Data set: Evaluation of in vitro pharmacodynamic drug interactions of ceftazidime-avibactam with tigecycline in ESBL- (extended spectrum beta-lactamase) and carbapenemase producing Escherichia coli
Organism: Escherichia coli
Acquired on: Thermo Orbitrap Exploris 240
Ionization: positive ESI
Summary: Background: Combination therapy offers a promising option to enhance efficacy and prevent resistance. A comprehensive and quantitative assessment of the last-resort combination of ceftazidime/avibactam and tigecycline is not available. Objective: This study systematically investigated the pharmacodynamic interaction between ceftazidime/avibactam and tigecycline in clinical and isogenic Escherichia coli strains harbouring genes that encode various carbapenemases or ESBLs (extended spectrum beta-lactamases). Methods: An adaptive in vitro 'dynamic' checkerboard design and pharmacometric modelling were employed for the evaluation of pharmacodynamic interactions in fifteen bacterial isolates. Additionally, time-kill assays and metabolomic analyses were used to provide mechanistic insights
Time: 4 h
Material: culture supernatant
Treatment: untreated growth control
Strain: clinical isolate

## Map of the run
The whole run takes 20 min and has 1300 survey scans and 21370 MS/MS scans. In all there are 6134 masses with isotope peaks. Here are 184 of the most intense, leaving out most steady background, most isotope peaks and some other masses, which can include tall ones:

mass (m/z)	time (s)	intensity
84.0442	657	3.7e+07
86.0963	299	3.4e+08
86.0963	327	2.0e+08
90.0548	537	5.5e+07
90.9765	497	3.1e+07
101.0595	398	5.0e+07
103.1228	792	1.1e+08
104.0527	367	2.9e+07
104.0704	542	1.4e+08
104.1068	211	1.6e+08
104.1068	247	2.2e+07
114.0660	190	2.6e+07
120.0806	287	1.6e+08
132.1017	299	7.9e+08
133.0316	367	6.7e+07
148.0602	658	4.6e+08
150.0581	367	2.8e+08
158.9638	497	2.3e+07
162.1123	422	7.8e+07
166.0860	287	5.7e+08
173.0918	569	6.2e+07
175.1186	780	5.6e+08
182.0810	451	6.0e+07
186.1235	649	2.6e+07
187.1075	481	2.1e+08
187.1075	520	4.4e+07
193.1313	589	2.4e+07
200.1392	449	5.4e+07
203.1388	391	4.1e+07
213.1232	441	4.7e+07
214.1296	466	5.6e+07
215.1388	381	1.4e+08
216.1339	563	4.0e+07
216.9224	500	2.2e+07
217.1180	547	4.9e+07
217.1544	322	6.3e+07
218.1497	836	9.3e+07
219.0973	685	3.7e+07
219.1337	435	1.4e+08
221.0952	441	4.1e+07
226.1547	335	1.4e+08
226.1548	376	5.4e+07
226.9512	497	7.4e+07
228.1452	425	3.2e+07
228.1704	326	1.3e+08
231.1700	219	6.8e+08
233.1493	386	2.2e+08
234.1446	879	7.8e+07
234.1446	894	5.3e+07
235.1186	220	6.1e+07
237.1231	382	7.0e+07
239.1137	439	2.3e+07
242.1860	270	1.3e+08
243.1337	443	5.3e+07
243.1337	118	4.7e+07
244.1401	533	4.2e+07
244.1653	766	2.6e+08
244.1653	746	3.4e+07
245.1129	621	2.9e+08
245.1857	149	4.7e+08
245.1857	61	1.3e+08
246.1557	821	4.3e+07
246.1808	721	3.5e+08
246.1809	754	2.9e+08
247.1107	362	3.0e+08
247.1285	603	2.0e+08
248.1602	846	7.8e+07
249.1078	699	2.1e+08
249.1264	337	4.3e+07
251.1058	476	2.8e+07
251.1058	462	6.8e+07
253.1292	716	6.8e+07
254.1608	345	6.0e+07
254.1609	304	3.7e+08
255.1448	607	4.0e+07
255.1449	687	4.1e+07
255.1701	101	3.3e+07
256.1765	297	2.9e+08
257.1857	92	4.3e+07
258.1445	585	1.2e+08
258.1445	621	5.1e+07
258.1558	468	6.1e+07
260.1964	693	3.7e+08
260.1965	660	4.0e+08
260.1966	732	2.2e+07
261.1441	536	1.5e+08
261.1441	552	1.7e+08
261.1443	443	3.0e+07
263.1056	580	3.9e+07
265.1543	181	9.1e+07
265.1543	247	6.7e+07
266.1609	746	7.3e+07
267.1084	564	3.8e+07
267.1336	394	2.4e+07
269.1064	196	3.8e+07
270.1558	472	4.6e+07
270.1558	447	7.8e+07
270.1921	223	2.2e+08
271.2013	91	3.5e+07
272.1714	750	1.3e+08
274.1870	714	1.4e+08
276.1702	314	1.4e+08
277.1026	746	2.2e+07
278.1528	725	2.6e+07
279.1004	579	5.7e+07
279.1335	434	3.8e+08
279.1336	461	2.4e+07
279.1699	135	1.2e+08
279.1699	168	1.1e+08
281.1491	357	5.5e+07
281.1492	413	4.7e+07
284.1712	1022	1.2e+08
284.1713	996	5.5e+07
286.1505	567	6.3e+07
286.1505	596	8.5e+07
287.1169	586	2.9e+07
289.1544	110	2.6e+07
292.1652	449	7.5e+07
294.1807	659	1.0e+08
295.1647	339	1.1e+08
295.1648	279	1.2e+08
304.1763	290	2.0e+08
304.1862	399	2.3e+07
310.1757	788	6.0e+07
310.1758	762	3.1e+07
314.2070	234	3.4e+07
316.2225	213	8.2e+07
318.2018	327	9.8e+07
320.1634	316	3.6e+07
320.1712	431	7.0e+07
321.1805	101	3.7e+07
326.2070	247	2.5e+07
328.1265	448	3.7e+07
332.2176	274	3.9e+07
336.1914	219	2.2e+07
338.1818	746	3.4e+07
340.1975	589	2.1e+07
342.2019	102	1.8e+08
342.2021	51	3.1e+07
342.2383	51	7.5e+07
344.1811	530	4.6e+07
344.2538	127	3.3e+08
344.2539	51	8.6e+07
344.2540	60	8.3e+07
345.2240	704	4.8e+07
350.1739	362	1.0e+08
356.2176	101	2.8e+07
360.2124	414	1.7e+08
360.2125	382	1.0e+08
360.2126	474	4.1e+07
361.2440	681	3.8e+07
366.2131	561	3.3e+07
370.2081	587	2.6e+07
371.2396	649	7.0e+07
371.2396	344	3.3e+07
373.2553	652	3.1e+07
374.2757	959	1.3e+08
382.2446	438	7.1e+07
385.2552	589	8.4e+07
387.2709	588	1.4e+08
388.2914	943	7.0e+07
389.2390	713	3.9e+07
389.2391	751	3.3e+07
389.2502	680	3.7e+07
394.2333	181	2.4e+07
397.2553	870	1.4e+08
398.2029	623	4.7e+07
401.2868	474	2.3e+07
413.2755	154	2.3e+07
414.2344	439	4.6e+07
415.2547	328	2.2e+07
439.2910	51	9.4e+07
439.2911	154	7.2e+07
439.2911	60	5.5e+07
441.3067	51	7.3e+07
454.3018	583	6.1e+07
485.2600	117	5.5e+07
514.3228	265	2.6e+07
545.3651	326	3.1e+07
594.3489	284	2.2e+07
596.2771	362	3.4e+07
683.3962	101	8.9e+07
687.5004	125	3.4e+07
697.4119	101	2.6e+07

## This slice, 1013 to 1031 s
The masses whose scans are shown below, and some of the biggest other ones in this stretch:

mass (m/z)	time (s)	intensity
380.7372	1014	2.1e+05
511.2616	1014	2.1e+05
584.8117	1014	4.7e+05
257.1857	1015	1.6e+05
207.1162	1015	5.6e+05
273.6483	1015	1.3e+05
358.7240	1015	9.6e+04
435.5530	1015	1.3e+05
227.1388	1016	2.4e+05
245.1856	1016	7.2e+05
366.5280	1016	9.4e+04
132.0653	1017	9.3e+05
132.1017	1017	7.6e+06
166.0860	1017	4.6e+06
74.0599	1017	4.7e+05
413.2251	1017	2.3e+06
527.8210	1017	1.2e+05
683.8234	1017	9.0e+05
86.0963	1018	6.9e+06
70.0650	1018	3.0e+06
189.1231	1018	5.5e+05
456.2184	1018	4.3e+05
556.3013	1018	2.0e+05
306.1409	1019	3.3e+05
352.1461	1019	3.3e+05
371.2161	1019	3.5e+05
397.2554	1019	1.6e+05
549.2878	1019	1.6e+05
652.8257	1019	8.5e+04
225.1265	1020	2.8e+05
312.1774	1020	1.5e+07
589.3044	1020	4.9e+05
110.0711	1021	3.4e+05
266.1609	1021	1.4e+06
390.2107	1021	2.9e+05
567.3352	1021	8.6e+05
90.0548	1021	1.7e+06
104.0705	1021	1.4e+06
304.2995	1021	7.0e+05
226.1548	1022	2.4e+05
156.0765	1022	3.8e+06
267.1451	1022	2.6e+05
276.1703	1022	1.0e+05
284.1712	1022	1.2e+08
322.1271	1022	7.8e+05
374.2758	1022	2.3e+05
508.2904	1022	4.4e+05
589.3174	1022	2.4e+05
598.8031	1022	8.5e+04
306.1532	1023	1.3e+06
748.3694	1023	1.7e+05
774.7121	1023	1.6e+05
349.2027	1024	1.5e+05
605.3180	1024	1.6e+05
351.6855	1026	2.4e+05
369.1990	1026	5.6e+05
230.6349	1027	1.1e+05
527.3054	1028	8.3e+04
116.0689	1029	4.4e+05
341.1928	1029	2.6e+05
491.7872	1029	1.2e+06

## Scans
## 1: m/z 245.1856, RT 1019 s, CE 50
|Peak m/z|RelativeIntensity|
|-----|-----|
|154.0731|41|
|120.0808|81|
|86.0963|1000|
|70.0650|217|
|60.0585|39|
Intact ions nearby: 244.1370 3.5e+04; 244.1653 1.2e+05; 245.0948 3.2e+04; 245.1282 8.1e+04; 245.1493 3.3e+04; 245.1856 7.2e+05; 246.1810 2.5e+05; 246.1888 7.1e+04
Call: Ion C12H25N2O3+, likely [M+H]+ of C12H24N2O3; structure open. Confidence 0.99. Likely class: Carboxylic acids and derivatives.
Peak assignments:
- m/z 120.0808 C8H10N+
- m/z 86.0963 C5H12N+
- m/z 70.0650 C4H8N+

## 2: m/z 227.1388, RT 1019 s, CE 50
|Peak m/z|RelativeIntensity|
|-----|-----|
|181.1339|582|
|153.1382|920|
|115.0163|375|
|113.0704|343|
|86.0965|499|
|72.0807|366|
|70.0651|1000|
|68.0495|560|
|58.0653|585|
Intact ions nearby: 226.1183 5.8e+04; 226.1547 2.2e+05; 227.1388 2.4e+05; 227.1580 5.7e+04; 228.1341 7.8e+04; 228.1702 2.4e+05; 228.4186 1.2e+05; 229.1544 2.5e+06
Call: Ion C11H19N2O3+, likely [M+H]+ of C11H18N2O3; structure open. Confidence 0.96. Likely class: Carboxylic acids and derivatives.
Peak assignments:
- m/z 181.1339 C10H17N2O+
- m/z 153.1382 C9H17N2+
- m/z 113.0704 C5H9N2O+
- m/z 86.0965 C5H12N+
- m/z 72.0807 C4H10N+
- m/z 70.0651 C4H8N+
- m/z 68.0495 C4H6N+
- m/z 58.0653 C3H8N+
Candidates for C11H18N2O3 [M+H]+, with the chance of each:
- cyclo(L-Leu-L-4-Hyp), CC(C)CC1NC(=O)C2CC(O)CN2C1=O, p=0.12
- CC(C)CC1NC(=O)C2C(O)CCN2C1=O, p=0.10
- CCC(C)C1NC(=O)C2C(O)CCN2C1=O, p=0.07
- CCC(C)C1NC(=O)C2CCC(O)N2C1=O, p=0.04
- Staphyloamide A, CCC(C)C1NC(=O)C2(O)CCCN2C1=O, p=0.04
- other, p=0.63

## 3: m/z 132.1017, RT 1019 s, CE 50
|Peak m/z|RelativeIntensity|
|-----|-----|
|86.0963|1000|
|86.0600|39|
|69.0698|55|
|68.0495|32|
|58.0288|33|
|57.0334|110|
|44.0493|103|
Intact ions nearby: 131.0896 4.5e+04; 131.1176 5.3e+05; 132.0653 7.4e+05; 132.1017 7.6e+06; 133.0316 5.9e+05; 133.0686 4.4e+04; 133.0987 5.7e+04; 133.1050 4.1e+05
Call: Tentative: Leucine (C6H13NO2, [M+H]+), C(C(C)C)C(N)C(=O)O, or a close isomer. Ambiguous: Norleucine (CCCCC(N)C(=O)O) fits too. Belongs to Organic acids and derivatives / Carboxylic acids and derivatives.
Peak assignments:
- m/z 86.0963 C5H12N+
- m/z 69.0698 C5H9+
- m/z 44.0493 C2H6N+

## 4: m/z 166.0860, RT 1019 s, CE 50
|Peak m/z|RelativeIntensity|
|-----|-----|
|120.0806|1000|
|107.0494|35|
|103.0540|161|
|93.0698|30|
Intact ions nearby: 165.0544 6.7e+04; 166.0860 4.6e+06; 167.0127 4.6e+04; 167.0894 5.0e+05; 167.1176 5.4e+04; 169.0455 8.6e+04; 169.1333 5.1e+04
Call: Neutral formula C9H11NO2 ([M+H]+); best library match Phenylalanine, SMILES c1(CC(N)C(=O)O)ccccc1. (Organic acids and derivatives / Carboxylic acids and derivatives).
Peak assignments:
- m/z 120.0806 C8H10N+
- m/z 107.0494 C7H7O+
- m/z 103.0540 C8H7+
- m/z 93.0698 C7H9+

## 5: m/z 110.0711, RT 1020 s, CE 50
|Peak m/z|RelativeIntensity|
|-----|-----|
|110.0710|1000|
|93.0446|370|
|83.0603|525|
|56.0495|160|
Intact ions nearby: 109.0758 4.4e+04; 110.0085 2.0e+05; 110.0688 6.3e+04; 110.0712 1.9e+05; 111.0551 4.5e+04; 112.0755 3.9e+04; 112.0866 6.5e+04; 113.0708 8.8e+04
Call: Composition C5H8N3+; not identified further. May be an in-source fragment. Confidence 1.00.
Peak assignments:
- m/z 110.0710 precursor
- m/z 93.0446 C5H5N2+
- m/z 83.0603 C4H7N2+
- m/z 56.0495 C3H6N+

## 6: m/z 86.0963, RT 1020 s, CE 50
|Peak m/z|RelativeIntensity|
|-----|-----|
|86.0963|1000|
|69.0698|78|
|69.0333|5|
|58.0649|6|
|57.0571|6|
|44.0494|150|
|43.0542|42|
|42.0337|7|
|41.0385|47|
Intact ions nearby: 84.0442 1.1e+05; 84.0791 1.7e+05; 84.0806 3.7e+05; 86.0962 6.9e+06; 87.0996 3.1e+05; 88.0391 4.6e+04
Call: Composition C5H12N+; not identified further. May be an in-source fragment. Confidence 1.00.
Peak assignments:
- m/z 86.0963 precursor
- m/z 69.0698 C5H9+
- m/z 44.0494 C2H6N+
- m/z 43.0542 C3H7+
- m/z 42.0337 C2H4N+
- m/z 41.0385 C3H5+

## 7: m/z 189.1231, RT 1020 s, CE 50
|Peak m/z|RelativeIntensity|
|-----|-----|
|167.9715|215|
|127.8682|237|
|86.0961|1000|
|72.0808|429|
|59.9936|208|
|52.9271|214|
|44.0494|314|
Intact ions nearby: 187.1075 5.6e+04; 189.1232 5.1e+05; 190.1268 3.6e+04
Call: Composition C8H17N2O3+; not identified further. Confidence 0.99. Likely class: Carboxylic acids and derivatives. May be an in-source fragment.
Peak assignments:
- m/z 86.0961 C5H12N+
- m/z 72.0808 C4H10N+
- m/z 44.0494 C2H6N+

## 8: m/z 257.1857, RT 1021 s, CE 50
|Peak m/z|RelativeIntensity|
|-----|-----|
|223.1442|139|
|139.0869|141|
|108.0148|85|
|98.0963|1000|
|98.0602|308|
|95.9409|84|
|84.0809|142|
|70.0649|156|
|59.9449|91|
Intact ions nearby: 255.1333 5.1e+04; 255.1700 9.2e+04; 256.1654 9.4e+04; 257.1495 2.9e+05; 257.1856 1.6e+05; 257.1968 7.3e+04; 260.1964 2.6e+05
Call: Composition C13H25N2O3+; not identified further. Confidence 0.97.
Peak assignments:
- m/z 223.1442 C12H19N2O2+
- m/z 139.0869 C7H11N2O+
- m/z 98.0963 C6H12N+
- m/z 98.0602 C5H8NO+
- m/z 84.0809 C5H10N+
- m/z 70.0649 C4H8N+

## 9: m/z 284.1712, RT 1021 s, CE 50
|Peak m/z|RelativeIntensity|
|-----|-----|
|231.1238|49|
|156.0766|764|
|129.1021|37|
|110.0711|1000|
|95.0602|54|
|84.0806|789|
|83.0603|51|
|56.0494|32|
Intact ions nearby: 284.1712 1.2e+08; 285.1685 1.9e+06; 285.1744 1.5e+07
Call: [M+H]+ of C12H21N5O3; probably lysylhistidine, NCCCCC(N)C(=O)NC(Cc1cnc[nH]1)C(=O)O or a near isomer. Confidence 0.72. Likely class: Carboxylic acids and derivatives.
Peak assignments:
- m/z 231.1238 C12H15N4O+
- m/z 156.0766 C6H10N3O2+
- m/z 110.0711 C5H8N3+
- m/z 95.0602 C5H7N2+
- m/z 84.0806 C5H10N+
- m/z 83.0603 C4H7N2+

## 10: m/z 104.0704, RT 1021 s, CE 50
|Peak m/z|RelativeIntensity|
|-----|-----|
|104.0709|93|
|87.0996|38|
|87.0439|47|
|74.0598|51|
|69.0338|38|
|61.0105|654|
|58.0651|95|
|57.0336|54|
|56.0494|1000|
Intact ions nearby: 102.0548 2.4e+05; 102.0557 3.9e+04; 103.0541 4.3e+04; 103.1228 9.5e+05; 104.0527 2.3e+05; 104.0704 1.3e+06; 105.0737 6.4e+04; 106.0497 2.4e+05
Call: Ion C4H10NO2+, likely [M+H]+ of C4H9NO2; structure open. Confidence 0.86.
Peak assignments:
- m/z 104.0709 precursor
- m/z 87.0439 C4H7O2+
- m/z 74.0598 C3H8NO+
- m/z 58.0651 C3H8N+
- m/z 57.0336 C3H5O+
- m/z 56.0494 C3H6N+
Candidates for C4H9NO2 [M+H]+, with the chance of each:
- (3-aminooxetan-3-yl)methanol, NC1(CO)COC1, p=0.11
- other, p=0.89

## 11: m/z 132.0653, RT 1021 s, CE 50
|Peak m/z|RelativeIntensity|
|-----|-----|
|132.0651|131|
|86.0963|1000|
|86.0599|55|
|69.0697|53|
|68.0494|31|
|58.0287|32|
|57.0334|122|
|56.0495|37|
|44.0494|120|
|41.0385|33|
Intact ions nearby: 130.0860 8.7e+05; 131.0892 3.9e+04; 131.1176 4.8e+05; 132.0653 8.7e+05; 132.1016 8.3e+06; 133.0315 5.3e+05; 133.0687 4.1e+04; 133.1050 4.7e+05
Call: Composition C5H10NO3+; not identified further. Much of the strong signal is not assigned to this ion. The spectrum may be mixed.

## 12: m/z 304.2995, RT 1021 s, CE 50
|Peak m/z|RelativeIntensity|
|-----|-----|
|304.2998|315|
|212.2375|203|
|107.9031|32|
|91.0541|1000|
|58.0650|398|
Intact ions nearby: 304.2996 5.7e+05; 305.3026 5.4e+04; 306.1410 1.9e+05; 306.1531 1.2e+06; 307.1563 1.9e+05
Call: Benzododecinium, CCCCCCCCCCCC[N+](C)(C)Cc1ccccc1 or a close isomer (C21H38N, [M]+). Confidence 0.97. Likely class: Benzene and substituted derivatives.
Peak assignments:
- m/z 304.2998 precursor
- m/z 212.2375 C14H30N+
- m/z 91.0541 C7H7+
- m/z 58.0650 C3H8N+

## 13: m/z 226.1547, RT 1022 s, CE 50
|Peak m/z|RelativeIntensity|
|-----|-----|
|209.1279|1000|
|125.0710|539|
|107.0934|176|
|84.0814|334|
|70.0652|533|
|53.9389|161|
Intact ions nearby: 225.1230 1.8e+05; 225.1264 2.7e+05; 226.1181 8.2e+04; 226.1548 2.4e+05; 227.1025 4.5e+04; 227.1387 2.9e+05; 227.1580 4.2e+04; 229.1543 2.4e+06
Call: Ion C11H20N3O2+, likely [M+H]+ of C11H19N3O2; structure open. Confidence 0.80. Likely class: Carboxylic acids and derivatives.
Peak assignments:
- m/z 209.1279 C11H17N2O2+
- m/z 125.0710 C6H9N2O+
- m/z 84.0814 C5H10N+
- m/z 70.0652 C4H8N+

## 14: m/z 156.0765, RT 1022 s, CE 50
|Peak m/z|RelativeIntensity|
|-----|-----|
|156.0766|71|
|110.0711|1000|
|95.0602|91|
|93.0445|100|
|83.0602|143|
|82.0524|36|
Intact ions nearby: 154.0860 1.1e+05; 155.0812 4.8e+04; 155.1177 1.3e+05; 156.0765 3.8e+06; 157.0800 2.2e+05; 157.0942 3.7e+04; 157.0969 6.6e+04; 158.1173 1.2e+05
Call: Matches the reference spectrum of histidine. Formula C6H9N3O2, ion [M+H]+, structure NC(Cc1cnc[nH]1)C(=O)O. (Carboxylic acids and derivatives).
Peak assignments:
- m/z 156.0766 precursor
- m/z 110.0711 C5H8N3+ histidine immonium
- m/z 95.0602 C5H7N2+
- m/z 93.0445 C5H5N2+
- m/z 83.0602 C4H7N2+ (*Cc1cnc[nH]1)

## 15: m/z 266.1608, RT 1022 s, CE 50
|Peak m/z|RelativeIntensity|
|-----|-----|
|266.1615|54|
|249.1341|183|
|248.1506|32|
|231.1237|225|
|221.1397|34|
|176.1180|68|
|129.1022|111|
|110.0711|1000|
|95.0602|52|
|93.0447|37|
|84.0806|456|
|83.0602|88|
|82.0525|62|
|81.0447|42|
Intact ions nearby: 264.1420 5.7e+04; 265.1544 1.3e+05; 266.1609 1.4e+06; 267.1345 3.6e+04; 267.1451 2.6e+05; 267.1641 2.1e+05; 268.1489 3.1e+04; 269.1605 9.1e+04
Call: Appears at about the same time as scan 9, and the two masses fit one molecule, C12H21N5O3, as [M+H]+ there and [M+H-H2O]+ here. So this ion is probably C12H20N5O2+.
Peak assignments:
- m/z 266.1615 precursor
- m/z 249.1341 C12H17N4O2+
- m/z 231.1237 C12H15N4O+
- m/z 176.1180 C10H14N3+
- m/z 129.1022 C6H13N2O+
- m/z 110.0711 C5H8N3+
- m/z 95.0602 C5H7N2+
- m/z 84.0806 C5H10N+
- m/z 83.0602 C4H7N2+
- m/z 81.0447 C4H5N2+

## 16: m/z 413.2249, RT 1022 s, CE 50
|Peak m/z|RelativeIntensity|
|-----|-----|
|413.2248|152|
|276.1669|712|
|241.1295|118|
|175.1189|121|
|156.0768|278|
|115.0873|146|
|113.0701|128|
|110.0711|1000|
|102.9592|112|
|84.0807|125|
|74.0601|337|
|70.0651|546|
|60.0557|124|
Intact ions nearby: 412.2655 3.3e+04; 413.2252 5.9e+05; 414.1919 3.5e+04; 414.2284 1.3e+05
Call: [M+H]+ of C16H28N8O5; a weak lead is CC(O)C(N)C(=O)NC(CCCN=C(N)N)C(=O)NC(Cc1cnc[nH]1)C(=O)O or something close to it. Confidence 0.54. Likely class: Polypeptides.
Peak assignments:
- m/z 413.2248 precursor
- m/z 276.1669 C10H22N5O4+
- m/z 241.1295 C10H17N4O3+
- m/z 175.1189 C6H15N4O2+
- m/z 156.0768 C6H10N3O2+
- m/z 115.0873 C5H11N2O+
- m/z 113.0701 C5H9N2O+
- m/z 110.0711 C5H8N3+
- m/z 84.0807 C5H10N+
- m/z 74.0601 C3H8NO+
- m/z 70.0651 C4H8N+

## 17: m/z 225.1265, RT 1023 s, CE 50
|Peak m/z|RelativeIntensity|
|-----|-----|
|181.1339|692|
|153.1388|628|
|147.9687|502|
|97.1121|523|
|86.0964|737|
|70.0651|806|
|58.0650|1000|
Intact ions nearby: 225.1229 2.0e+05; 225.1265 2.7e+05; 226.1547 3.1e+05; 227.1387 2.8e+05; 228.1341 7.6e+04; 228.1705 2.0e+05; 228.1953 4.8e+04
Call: Composition C8H21N2O3S+; not identified further. Confidence 0.98. Likely class: Organic sulfonic acids and derivatives. A better scan would help confirm this.
Peak assignments:
- m/z 86.0964 C5H12N+
- m/z 70.0651 C4H8N+
- m/z 58.0650 C3H8N+

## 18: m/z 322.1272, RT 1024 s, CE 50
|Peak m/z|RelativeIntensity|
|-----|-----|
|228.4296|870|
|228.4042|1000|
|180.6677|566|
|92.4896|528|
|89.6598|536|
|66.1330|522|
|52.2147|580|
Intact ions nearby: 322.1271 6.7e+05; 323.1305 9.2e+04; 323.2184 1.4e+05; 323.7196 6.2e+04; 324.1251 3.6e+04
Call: Comes out with scan 9, and together they fit one molecule, C12H21N5O3, as [M+H]+ there and [M+K]+ here. So this ion is probably C12H21KN5O3+.

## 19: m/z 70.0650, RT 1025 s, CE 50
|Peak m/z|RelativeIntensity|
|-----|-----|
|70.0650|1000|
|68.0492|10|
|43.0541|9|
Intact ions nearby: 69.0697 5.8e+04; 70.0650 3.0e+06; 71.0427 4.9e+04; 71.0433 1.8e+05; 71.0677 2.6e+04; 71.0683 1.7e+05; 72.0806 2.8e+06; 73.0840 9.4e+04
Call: Composition C4H8N+; not identified further. May be an in-source fragment.

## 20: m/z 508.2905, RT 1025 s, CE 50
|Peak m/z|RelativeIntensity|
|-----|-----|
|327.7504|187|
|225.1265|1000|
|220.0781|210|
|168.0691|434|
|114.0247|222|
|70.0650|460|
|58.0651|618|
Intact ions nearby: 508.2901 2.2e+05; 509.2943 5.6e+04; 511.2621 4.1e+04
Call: By mass alone: 70.0650 C4H8N+, 58.0651 C3H8N+. Possible markers: 70.0650 (proline immonium).

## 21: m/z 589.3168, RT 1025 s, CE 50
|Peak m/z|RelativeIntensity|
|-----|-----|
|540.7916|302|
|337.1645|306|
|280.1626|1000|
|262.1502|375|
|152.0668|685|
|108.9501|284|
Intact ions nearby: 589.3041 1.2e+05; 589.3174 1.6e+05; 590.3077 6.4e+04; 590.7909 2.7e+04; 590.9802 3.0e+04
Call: [2M+Na]+ of C12H21N5O3; a weak lead is lysylhistidine, NCCCCC(N)C(=O)NC(Cc1cnc[nH]1)C(=O)O or something close to it. Confidence 0.67. Likely class: Carboxylic acids and derivatives. This ion alone may not settle the call.
Peak assignments:
- m/z 152.0668 C3H10N3O4+

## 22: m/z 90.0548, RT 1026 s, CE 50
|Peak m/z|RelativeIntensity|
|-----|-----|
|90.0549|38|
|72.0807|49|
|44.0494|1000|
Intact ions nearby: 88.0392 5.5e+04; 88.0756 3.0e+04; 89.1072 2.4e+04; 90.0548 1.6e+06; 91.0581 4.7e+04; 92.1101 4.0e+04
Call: [M+H]+ of C3H7NO2; best candidate, uncertain: Alanine, CC(N)C(=O)O. Confidence 0.51. Likely class: Carboxylic acids and derivatives.
Peak assignments:
- m/z 90.0549 precursor
- m/z 44.0494 C2H6N+
Candidates for C3H7NO2 [M+H]+, with the chance of each:
- Alanine, CC(N)C(=O)O, p=0.51
- Sarcosine, CNCC(=O)O, p=0.13
- other, p=0.36

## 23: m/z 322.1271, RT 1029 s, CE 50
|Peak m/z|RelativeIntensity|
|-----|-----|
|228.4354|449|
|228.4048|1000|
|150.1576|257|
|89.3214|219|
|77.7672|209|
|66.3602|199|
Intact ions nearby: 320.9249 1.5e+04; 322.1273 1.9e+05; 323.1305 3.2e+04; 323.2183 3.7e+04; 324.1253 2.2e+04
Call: Appears at about the same time as scan 9, and together they fit one molecule, C12H21N5O3, as [M+H]+ there and [M+K]+ here. The ion is then C12H21KN5O3+.

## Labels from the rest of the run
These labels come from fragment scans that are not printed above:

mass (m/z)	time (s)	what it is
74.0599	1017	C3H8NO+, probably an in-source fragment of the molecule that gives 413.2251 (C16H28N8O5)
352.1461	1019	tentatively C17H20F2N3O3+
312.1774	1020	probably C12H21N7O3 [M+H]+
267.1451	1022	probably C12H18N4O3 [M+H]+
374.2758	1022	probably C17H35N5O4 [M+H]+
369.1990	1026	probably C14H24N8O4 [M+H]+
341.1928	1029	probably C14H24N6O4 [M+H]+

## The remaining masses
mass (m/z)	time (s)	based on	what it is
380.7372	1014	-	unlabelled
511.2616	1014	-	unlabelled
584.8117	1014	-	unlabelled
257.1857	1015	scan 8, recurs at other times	C13H25N2O3+ (perhaps background, or a peak's tail)
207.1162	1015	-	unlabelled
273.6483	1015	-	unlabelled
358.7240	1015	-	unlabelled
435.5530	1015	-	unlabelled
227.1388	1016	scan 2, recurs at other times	probably C11H18N2O3 [M+H]+ (perhaps background, or a peak's tail)
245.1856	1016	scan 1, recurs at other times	probably C12H24N2O3 [M+H]+ (perhaps background, or a peak's tail)
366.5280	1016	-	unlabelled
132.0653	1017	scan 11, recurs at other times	probably C5H10NO3+ (the spectrum may be mixed) (perhaps background, or a peak's tail)
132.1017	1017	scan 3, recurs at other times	tentatively Leucine or an isomer, C6H13NO2 [M+H]+ (perhaps background, or a peak's tail)
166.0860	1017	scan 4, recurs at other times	putatively Phenylalanine, C9H11NO2 [M+H]+ (perhaps background, or a peak's tail)
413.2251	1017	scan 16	tentatively CC(O)C(N)C(=O)NC(CCCN=C(N)N)C(=O)NC(Cc1cnc[nH]1)C(=O)O or an isomer, C16H28N8O5 [M+H]+
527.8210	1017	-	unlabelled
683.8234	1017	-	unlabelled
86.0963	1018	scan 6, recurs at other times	C5H12N+ (perhaps background, or a peak's tail)
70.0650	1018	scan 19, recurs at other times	probably C4H8N+ (perhaps background, or a peak's tail)
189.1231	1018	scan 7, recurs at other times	C8H17N2O3+ (perhaps background, or a peak's tail)
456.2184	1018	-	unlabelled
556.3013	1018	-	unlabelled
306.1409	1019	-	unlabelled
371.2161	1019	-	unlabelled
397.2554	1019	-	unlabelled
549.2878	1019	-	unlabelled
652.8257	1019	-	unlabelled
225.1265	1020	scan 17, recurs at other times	probably C8H21N2O3S+ (perhaps background, or a peak's tail)
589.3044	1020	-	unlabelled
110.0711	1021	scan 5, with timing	C5H8N3+, probably an in-source fragment of the molecule that gives 284.1712 (likely lysylhistidine or an isomer)
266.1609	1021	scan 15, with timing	probably [M+H-H2O]+ of the molecule that gives 284.1712 (likely lysylhistidine or an isomer)
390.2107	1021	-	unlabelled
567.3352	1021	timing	probably [2M+H]+ of the molecule that gives 589.3174 (tentatively lysylhistidine or an isomer)
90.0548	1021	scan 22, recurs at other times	tentatively Alanine, C3H7NO2 [M+H]+ (perhaps background, or a peak's tail)
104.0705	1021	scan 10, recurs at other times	probably C4H9NO2 [M+H]+ (perhaps background, or a peak's tail)
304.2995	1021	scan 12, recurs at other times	Benzododecinium or an isomer, C21H38N [M]+, usually a lab contaminant (perhaps background, or a peak's tail)
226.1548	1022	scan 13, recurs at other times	probably C11H19N3O2 [M+H]+ (perhaps background, or a peak's tail)
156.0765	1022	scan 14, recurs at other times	putatively histidine, C6H9N3O2 [M+H]+ (perhaps background, or a peak's tail)
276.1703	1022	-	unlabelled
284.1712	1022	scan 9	likely lysylhistidine or an isomer, C12H21N5O3 [M+H]+
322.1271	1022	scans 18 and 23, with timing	probably [M+K]+ of the molecule that gives 284.1712 (likely lysylhistidine or an isomer)
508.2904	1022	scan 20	unlabelled
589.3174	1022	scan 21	tentatively lysylhistidine or an isomer, C12H21N5O3 [2M+Na]+
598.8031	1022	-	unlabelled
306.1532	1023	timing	probably [M+Na]+ of the molecule that gives 284.1712 (likely lysylhistidine or an isomer)
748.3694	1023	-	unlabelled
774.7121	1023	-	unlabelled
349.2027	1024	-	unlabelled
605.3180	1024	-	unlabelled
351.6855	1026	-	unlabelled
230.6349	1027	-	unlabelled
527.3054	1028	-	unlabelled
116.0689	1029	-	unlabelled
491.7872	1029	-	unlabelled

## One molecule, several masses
- At 1017 s, 2 masses probably come from one molecule, tentatively CC(O)C(N)C(=O)NC(CCCN=C(N)N)C(=O)NC(Cc1cnc[nH]1)C(=O)O or an isomer (C16H28N8O5): 413.2251 [M+H]+ and 74.0599 fragment.
- At 1022 s, 5 masses probably come from one molecule, likely lysylhistidine or an isomer (C12H21N5O3): 284.1712 [M+H]+, 306.1532 [M+Na]+, 322.1271 [M+K]+, 266.1609 [M+H-H2O]+ and 110.0711 fragment.
- At 1022 s, 2 masses probably come from one molecule, tentatively lysylhistidine or an isomer (C12H21N5O3): 589.3174 [2M+Na]+ and 567.3352 [2M+H]+.